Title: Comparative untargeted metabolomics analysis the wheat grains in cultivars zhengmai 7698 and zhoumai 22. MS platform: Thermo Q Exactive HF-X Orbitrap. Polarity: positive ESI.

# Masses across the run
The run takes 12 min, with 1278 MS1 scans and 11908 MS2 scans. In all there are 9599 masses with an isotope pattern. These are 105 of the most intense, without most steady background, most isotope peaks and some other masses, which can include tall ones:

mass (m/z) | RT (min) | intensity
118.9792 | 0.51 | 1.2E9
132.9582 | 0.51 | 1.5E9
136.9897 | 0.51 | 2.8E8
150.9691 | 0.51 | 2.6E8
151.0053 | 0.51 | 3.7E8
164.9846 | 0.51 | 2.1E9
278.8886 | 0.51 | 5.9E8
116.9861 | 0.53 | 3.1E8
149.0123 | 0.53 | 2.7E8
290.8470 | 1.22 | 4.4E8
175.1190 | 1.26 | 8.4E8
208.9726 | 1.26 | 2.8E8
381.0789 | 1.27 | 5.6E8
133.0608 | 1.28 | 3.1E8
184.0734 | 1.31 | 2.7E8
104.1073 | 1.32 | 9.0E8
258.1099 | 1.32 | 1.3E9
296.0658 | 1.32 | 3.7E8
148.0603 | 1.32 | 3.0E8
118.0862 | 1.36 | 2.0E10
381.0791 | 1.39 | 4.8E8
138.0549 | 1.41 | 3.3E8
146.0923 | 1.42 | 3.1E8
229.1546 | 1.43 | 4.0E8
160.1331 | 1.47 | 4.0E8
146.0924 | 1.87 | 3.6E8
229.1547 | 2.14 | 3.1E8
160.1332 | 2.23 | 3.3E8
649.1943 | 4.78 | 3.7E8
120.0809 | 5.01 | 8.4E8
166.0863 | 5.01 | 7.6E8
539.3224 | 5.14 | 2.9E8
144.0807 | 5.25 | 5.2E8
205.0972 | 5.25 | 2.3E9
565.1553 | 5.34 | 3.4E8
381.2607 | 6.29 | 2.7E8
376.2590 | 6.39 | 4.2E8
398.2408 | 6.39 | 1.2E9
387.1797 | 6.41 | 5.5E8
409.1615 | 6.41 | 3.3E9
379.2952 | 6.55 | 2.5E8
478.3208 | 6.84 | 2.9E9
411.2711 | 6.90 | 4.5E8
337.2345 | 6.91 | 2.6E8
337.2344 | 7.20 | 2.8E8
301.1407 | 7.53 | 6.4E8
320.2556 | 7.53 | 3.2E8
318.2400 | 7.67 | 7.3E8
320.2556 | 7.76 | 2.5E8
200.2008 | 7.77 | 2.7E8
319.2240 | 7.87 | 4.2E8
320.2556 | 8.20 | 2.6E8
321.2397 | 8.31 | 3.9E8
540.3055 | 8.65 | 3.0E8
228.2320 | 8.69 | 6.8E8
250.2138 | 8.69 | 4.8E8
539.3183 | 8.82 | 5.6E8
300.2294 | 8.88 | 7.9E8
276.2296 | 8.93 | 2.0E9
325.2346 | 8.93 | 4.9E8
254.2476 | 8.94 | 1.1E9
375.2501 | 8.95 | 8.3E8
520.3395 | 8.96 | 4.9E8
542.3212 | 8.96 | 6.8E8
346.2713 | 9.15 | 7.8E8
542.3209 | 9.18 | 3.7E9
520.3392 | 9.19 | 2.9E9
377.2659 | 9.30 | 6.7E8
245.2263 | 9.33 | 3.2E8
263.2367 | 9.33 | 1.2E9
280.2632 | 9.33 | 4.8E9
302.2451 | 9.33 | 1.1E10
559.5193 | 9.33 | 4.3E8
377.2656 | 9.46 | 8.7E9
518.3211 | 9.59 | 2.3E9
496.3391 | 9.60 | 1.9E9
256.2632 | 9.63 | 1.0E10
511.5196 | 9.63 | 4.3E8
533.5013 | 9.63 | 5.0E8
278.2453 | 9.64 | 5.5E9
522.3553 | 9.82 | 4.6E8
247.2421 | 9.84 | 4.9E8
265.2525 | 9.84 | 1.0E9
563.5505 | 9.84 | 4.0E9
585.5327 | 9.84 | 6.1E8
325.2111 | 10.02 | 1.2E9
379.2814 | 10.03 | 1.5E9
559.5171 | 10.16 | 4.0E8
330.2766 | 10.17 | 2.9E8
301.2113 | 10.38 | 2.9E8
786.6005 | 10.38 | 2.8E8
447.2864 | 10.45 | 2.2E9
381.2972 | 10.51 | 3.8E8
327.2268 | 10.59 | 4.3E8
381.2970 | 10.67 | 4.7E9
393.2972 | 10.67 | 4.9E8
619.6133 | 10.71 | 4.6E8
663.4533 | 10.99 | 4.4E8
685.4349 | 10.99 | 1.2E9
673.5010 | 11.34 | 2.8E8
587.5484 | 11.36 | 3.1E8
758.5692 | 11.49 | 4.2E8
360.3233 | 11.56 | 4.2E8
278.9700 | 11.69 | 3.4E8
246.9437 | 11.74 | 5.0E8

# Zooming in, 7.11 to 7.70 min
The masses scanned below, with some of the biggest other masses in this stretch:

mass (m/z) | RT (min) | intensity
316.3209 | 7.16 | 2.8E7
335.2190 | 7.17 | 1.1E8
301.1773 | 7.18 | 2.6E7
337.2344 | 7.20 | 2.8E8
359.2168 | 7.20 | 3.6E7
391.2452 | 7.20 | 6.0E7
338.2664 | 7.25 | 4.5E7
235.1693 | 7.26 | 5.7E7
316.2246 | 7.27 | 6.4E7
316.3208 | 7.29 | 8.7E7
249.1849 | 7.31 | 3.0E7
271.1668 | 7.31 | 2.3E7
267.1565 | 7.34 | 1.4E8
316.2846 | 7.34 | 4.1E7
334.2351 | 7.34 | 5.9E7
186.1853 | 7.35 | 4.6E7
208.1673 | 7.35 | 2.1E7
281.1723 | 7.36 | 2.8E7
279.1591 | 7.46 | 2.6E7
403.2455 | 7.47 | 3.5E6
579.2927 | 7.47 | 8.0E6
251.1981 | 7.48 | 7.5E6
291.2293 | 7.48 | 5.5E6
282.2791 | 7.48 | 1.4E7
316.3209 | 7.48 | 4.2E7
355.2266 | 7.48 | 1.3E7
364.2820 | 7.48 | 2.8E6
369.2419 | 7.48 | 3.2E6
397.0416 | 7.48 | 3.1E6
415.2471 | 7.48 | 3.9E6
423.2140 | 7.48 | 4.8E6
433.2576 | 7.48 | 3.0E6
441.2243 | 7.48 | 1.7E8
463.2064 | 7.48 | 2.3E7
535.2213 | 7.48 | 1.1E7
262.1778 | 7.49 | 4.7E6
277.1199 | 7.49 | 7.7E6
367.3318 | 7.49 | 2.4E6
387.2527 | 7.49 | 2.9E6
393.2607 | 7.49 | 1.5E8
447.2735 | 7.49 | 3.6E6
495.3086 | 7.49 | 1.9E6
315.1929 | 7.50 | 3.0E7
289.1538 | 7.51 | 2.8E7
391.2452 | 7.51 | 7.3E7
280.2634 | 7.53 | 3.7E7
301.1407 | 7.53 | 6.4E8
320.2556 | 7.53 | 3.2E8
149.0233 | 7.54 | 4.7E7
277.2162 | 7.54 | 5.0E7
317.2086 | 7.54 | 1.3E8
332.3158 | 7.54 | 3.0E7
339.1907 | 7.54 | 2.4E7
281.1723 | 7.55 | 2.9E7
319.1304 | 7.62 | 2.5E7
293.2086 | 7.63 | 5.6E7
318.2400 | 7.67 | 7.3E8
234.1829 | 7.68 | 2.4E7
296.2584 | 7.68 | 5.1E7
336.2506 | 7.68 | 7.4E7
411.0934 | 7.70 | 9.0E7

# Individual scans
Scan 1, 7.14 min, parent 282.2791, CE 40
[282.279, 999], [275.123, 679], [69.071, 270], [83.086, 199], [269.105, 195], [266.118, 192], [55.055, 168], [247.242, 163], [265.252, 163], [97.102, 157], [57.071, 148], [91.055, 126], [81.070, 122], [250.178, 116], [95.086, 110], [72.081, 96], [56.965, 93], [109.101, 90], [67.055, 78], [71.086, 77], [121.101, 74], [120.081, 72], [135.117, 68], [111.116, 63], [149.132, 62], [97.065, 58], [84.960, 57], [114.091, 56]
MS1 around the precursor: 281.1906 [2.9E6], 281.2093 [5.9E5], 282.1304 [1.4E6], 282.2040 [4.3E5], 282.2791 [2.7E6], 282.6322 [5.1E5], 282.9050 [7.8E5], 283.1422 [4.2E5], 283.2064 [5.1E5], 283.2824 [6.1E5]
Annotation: Peaks explained: 83.086 C6H11+, 69.071 C5H9+, 55.055 C4H7+. Ion formula C18H36NO+; adduct and structure open. Estimated probability 1.00. Class: Fatty Acyls. The spectrum may be mixed.

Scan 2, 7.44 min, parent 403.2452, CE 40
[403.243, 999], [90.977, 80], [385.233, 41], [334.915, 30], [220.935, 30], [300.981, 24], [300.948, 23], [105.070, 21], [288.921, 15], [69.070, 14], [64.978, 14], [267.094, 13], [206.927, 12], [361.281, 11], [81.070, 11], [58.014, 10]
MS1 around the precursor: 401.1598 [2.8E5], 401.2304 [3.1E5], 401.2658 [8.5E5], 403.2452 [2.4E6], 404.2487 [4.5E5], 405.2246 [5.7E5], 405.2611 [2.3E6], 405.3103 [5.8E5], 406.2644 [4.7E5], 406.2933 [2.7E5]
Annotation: Small ions: 105.070 C8H9+, 81.070 C6H9+, 69.070 C5H9+.

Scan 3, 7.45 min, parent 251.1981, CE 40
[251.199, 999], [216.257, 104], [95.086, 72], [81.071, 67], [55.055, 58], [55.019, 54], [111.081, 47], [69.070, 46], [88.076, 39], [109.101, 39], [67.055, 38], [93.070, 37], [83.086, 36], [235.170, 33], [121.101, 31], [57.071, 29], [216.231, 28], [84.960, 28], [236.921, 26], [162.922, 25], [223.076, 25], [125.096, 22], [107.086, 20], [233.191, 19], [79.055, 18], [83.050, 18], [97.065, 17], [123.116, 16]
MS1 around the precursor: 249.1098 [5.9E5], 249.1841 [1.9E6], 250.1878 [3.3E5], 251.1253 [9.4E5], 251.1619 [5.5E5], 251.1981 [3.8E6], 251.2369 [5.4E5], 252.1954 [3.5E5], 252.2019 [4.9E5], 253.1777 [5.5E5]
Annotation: Small ions: 88.076 C4H10NO+, 83.086 C6H11+, 69.070 C5H9+, 57.071 C4H9+, 55.055 C4H7+.

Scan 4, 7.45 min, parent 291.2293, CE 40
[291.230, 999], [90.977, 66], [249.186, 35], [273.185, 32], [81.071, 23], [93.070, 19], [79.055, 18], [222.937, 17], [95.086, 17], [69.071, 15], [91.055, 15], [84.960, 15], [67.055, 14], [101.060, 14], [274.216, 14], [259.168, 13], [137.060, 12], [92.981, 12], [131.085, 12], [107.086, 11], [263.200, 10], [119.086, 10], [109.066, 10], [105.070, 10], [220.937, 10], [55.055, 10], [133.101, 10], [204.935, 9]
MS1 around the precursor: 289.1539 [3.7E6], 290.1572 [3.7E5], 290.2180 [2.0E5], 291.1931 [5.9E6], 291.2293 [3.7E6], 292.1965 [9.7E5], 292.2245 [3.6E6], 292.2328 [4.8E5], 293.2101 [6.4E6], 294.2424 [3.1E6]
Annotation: Small ions: 95.086 C7H11+, 91.055 C7H7+, 81.071 C6H9+, 79.055 C6H7+, 69.071 C5H9+. Often a marker: 91.055 (benzyl or tropylium); isomers are possible. The spectrum may be mixed.

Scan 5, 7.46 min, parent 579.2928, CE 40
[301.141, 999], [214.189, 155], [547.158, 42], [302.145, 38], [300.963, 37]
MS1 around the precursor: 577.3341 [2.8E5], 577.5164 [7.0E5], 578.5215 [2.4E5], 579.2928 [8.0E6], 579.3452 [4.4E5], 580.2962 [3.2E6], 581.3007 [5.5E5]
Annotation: Tentative composition C32H44NaO8+. This scan alone may not settle the call. Estimated probability 0.89.

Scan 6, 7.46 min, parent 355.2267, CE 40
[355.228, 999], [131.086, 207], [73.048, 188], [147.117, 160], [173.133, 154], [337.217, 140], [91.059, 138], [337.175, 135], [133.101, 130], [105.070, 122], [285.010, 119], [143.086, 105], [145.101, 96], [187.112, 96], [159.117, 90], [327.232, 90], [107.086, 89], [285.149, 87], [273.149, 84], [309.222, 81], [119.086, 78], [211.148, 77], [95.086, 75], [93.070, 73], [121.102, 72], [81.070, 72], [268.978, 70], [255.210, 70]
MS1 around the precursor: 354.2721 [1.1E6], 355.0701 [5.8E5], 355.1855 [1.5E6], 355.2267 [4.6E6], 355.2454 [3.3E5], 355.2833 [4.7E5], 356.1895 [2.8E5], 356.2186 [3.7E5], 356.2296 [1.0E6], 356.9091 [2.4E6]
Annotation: Fragment formulas: 337.217 C23H29O2+, 173.133 C13H17+, 147.117 C11H15+, 133.101 C10H13+, 131.086 C10H11+, 105.070 C8H9+. Ion formula C23H31O3+; adduct and structure open. Estimated probability 0.99.

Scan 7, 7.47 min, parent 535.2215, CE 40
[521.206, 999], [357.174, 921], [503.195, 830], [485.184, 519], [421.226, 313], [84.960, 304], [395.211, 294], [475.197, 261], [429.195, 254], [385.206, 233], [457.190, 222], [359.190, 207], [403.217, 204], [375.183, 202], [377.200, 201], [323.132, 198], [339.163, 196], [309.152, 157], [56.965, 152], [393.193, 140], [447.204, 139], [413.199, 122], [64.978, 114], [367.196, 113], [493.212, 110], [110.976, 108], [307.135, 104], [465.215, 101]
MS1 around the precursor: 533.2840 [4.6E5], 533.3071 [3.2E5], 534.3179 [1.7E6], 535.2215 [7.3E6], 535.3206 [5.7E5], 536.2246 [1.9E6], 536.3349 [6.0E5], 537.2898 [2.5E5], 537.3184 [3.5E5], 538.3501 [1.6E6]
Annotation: Precursor loses C2H2O to 493.212, C6H8O6 to 359.190.

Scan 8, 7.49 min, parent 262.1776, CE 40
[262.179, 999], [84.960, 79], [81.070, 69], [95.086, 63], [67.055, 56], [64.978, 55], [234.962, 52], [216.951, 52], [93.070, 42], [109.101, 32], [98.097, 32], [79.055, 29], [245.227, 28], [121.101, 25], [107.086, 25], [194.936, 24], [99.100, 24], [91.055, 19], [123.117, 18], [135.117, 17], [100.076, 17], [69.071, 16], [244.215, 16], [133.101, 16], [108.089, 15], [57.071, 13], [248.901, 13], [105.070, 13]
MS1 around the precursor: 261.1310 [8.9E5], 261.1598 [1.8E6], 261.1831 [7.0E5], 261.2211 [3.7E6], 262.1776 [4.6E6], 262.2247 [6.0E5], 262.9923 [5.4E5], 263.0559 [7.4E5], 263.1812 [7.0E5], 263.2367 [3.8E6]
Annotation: Small ions: 109.101 C8H13+, 95.086 C7H11+, 93.070 C7H9+, 81.070 C6H9+, 67.055 C5H7+.

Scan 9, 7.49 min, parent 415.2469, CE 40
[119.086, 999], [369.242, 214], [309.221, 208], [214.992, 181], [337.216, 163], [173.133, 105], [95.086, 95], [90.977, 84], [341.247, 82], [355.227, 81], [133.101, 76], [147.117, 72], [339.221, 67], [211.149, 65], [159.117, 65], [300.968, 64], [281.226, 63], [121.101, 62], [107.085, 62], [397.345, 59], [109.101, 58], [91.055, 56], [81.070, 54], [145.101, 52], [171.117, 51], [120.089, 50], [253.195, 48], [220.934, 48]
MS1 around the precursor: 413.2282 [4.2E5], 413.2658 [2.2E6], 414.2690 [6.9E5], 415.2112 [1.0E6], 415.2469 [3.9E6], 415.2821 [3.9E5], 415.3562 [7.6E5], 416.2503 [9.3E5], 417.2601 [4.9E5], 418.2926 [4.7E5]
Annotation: Precursor loses CH2O2 to 369.242. Small ions: 173.133 C13H17+, 147.117 C11H15+, 133.101 C10H13+, 119.086 C9H11+, 95.086 C7H11+. Formula candidates: C19H36N4O4P+, score 0.27.

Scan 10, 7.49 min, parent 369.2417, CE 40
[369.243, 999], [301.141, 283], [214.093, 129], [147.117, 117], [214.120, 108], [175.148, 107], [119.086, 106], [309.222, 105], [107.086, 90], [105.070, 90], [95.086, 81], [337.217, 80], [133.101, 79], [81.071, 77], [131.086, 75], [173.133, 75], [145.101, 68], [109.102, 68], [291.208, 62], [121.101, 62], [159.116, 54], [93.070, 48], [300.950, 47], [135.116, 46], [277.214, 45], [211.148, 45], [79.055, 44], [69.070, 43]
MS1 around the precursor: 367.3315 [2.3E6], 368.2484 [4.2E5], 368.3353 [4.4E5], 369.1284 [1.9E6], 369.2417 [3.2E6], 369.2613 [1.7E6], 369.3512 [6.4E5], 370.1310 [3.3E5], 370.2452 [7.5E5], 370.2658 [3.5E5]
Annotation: Precursor loses C2H4O2 to 309.222. Assigned ions: 175.148 C13H19+, 147.117 C11H15+. Tentative composition C24H33O3+. Estimated probability 0.76. The spectrum may be mixed.

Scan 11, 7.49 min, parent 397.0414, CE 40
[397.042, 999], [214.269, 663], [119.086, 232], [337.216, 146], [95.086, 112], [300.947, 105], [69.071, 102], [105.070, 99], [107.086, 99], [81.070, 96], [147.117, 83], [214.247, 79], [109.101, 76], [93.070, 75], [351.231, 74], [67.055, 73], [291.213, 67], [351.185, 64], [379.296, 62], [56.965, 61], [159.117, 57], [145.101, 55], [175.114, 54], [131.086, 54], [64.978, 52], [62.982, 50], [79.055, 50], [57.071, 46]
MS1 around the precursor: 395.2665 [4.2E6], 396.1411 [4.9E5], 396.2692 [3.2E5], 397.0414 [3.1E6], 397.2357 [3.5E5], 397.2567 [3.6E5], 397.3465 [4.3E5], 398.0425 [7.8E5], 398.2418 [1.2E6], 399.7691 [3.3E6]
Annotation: Small ions: 119.086 C9H11+, 107.086 C8H11+, 105.070 C8H9+, 95.086 C7H11+, 69.071 C5H9+.

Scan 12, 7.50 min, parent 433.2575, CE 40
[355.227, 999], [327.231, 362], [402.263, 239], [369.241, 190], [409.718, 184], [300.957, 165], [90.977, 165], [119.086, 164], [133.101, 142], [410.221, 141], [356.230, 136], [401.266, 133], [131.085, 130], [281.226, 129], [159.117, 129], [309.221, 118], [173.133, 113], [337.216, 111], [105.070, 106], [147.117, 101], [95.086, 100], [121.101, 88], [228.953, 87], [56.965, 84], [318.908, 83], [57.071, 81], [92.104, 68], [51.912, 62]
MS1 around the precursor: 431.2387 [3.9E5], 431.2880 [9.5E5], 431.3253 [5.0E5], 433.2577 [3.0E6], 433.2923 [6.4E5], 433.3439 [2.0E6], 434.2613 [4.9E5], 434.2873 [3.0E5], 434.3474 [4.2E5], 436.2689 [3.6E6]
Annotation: Fragments: 355.227 C23H31O3+, 119.086 C9H11+. Tentative composition C25H37O6+. Estimated probability 0.50.

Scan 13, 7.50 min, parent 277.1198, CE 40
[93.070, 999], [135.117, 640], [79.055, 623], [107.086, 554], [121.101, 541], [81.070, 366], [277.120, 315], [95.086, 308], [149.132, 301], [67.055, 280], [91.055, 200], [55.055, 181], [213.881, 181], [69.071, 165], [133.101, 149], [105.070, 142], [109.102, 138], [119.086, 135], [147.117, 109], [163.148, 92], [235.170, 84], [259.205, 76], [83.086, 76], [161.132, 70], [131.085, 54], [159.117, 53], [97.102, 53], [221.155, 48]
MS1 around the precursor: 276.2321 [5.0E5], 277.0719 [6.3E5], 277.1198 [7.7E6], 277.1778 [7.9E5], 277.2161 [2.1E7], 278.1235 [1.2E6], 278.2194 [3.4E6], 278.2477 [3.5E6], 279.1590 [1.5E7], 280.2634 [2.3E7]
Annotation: Formula candidates: C12H22O5P+, score 0.58. The first would be C12H21O5P as [M+H]+. Under C12H22O5P+: peaks explained: 135.117 C10H15+, 107.086 C8H11+, 93.070 C7H9+, 79.055 C6H7+. The spectrum may be mixed.

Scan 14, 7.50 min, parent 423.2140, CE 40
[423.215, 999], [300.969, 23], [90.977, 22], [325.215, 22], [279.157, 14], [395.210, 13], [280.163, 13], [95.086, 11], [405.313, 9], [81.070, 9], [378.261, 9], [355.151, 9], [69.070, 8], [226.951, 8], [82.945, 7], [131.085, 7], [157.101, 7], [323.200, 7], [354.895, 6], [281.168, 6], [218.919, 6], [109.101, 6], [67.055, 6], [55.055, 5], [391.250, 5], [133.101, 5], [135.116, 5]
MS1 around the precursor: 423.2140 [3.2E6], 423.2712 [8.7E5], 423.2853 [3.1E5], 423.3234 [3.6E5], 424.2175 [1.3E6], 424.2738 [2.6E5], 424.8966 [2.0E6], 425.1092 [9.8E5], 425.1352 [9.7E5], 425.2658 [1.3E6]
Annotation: Tentative composition C24H32NaO5+. This scan alone may not settle the call.

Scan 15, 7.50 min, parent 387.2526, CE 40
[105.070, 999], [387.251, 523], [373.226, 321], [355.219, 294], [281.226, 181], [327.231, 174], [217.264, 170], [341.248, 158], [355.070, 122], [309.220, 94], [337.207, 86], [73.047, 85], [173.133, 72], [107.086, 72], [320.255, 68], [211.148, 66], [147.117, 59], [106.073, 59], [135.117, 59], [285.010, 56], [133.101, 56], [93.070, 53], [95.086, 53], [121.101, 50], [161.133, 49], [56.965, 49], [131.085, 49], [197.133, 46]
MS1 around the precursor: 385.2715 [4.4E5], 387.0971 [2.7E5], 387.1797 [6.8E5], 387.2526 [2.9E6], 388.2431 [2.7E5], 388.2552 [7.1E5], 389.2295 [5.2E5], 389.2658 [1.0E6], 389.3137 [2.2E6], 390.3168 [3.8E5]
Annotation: Precursor loses CH2O2 to 341.248. Small ions: 173.133 C13H17+, 135.117 C10H15+, 107.086 C8H11+, 105.070 C8H9+, 93.070 C7H9+.

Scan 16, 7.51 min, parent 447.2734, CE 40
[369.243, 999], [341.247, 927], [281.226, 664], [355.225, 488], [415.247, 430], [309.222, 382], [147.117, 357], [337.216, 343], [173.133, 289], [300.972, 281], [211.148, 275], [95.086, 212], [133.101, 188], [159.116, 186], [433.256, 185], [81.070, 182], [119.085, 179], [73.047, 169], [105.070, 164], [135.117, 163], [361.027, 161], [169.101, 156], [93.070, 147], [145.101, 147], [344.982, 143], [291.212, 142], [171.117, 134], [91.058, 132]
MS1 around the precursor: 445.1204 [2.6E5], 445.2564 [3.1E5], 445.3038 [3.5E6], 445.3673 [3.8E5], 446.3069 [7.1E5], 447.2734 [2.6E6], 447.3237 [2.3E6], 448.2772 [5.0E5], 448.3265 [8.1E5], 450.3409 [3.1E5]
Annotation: Small ions: 173.133 C13H17+, 147.117 C11H15+, 133.101 C10H13+, 95.086 C7H11+, 81.070 C6H9+.

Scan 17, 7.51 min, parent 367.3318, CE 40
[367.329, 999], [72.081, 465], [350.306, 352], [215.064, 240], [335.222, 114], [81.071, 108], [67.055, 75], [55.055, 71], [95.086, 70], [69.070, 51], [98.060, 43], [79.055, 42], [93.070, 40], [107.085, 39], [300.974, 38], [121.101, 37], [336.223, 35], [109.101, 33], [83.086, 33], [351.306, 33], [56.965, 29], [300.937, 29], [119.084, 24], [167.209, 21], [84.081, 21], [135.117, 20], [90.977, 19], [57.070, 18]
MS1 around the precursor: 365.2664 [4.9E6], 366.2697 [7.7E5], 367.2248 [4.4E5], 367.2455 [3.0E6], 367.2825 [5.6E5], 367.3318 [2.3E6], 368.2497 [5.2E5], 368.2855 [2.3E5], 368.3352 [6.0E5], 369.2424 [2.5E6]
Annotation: Precursor loses NH3 to 350.306. Small ions: 95.086 C7H11+, 81.071 C6H9+, 72.081 C4H10N+, 67.055 C5H7+, 55.055 C4H7+. The spectrum may be mixed.

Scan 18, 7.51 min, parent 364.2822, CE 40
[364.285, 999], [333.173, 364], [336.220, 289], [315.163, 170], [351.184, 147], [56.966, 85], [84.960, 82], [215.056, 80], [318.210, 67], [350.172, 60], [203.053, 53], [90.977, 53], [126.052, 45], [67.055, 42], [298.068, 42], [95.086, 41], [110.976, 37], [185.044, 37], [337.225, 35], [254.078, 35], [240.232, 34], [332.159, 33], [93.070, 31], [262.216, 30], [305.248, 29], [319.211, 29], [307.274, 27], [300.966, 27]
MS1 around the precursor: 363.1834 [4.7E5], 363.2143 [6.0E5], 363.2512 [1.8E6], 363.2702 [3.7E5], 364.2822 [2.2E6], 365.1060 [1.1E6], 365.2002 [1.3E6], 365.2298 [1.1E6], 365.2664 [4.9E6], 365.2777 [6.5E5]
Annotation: Small ions: 95.086 C7H11+, 93.070 C7H9+, 67.055 C5H7+.

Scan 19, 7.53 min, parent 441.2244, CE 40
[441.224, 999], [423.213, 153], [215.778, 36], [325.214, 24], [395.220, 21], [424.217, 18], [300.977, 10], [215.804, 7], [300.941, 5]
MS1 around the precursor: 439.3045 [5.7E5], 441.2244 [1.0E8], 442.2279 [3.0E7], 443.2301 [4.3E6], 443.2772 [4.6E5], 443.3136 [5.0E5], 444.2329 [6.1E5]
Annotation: Precursor loses CH2O2 to 395.220. Fragment formulas: 395.220 C23H32NaO4+, 325.214 C20H30NaO2+. Likely formula C24H34O6 ([M+Na]+, ion C24H34NaO6+).

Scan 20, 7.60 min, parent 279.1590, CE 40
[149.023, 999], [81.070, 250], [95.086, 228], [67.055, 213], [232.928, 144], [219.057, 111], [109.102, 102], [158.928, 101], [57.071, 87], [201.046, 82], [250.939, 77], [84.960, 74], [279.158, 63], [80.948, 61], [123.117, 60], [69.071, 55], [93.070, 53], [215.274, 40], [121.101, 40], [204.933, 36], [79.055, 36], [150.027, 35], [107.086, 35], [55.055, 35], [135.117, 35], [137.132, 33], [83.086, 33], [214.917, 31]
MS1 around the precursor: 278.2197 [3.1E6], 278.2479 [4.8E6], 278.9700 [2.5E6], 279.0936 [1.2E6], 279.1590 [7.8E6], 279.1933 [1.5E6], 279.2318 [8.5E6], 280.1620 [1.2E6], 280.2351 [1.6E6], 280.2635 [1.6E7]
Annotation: Fragments: 149.023 C8H5O3+, 109.102 C8H13+, 95.086 C7H11+, 81.070 C6H9+, 67.055 C5H7+, 57.071 C4H9+. Tentatively Dibutyl phthalate, CCCCOC(=O)c1ccccc1C(=O)OCCCC or a related isomer (C16H22O4, [M+H]+). Estimated probability 0.64. Class: Benzene and substituted derivatives. The spectrum may be mixed.

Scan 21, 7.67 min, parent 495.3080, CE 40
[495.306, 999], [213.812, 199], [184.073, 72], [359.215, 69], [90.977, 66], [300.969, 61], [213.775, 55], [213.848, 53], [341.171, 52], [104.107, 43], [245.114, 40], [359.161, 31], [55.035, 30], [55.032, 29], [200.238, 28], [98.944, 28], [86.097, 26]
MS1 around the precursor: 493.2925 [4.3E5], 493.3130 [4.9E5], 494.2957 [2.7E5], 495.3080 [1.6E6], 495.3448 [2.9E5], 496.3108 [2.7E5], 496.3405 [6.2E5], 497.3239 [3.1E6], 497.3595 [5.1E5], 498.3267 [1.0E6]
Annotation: Small ions: 104.107 C5H14NO+, 86.097 C5H12N+. Often a marker: 104.107 (choline); isomers are possible.

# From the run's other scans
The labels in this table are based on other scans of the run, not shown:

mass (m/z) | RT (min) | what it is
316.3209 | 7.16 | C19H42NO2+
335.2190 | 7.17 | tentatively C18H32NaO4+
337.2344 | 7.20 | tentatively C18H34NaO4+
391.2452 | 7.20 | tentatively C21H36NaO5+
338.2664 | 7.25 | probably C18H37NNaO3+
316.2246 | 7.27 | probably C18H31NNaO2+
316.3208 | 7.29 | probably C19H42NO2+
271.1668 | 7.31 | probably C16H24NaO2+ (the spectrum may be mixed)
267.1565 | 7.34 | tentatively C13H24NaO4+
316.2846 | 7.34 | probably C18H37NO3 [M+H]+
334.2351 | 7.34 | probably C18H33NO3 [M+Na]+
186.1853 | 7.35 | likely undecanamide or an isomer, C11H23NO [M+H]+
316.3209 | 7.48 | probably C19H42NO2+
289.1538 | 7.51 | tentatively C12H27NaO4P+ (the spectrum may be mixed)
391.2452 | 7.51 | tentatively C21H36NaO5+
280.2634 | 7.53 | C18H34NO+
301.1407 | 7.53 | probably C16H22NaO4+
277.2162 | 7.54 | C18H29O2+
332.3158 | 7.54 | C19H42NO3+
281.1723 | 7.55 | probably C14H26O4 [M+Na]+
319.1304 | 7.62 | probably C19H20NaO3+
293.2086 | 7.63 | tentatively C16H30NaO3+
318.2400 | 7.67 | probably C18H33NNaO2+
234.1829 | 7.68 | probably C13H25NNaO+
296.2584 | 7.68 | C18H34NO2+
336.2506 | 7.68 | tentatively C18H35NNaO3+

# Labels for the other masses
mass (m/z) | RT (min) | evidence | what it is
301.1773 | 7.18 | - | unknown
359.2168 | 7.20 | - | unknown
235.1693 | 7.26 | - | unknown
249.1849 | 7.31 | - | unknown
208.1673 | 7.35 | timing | probably [M+Na]+ of the molecule that gives 186.1853 (likely undecanamide or an isomer)
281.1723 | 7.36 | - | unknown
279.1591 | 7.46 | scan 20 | tentatively Dibutyl phthalate or an isomer, C16H22O4 [M+H]+ (the spectrum may be mixed), usually a lab contaminant
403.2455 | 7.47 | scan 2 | unknown
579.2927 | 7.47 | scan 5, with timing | probably [2M+Na]+ of the molecule that gives 279.1591 (tentatively Dibutyl phthalate or an isomer), usually a lab contaminant
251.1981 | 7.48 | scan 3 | unknown
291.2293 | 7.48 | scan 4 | unknown
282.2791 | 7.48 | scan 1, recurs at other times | C18H36NO+ (the spectrum may be mixed) (perhaps background, or a peak's tail)
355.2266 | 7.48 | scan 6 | C23H31O3+
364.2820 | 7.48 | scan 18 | unknown
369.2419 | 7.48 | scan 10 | tentatively C24H33O3+ (the spectrum may be mixed)
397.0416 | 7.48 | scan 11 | unknown
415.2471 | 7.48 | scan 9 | unknown
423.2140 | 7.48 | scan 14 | tentatively C24H32NaO5+
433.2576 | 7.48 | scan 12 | tentatively C25H37O6+
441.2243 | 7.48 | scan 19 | probably C24H34O6 [M+Na]+
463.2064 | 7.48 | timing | probably [M+2Na-H]+ of the molecule that gives 441.2243 (C24H34O6)
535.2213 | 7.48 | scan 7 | unknown
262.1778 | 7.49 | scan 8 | unknown
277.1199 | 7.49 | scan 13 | unknown
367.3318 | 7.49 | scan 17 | unknown
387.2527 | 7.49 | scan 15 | unknown
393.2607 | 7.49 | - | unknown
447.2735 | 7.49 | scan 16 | unknown
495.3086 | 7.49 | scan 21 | unknown
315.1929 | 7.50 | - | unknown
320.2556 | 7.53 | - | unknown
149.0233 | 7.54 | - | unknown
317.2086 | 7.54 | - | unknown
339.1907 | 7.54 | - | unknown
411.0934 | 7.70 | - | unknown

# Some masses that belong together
- At 7.35 min, 2 masses probably come from one molecule, likely undecanamide or an isomer (C11H23NO): 186.1853 [M+H]+ and 208.1673 [M+Na]+.
- At 7.46 min, 2 masses probably come from one molecule, tentatively Dibutyl phthalate or an isomer (C16H22O4), usually a lab contaminant: 279.1591 [M+H]+ and 579.2927 [2M+Na]+.
- At 7.48 min, 2 masses probably come from one molecule, C24H34O6: 441.2243 [M+Na]+ and 463.2064 [M+2Na-H]+.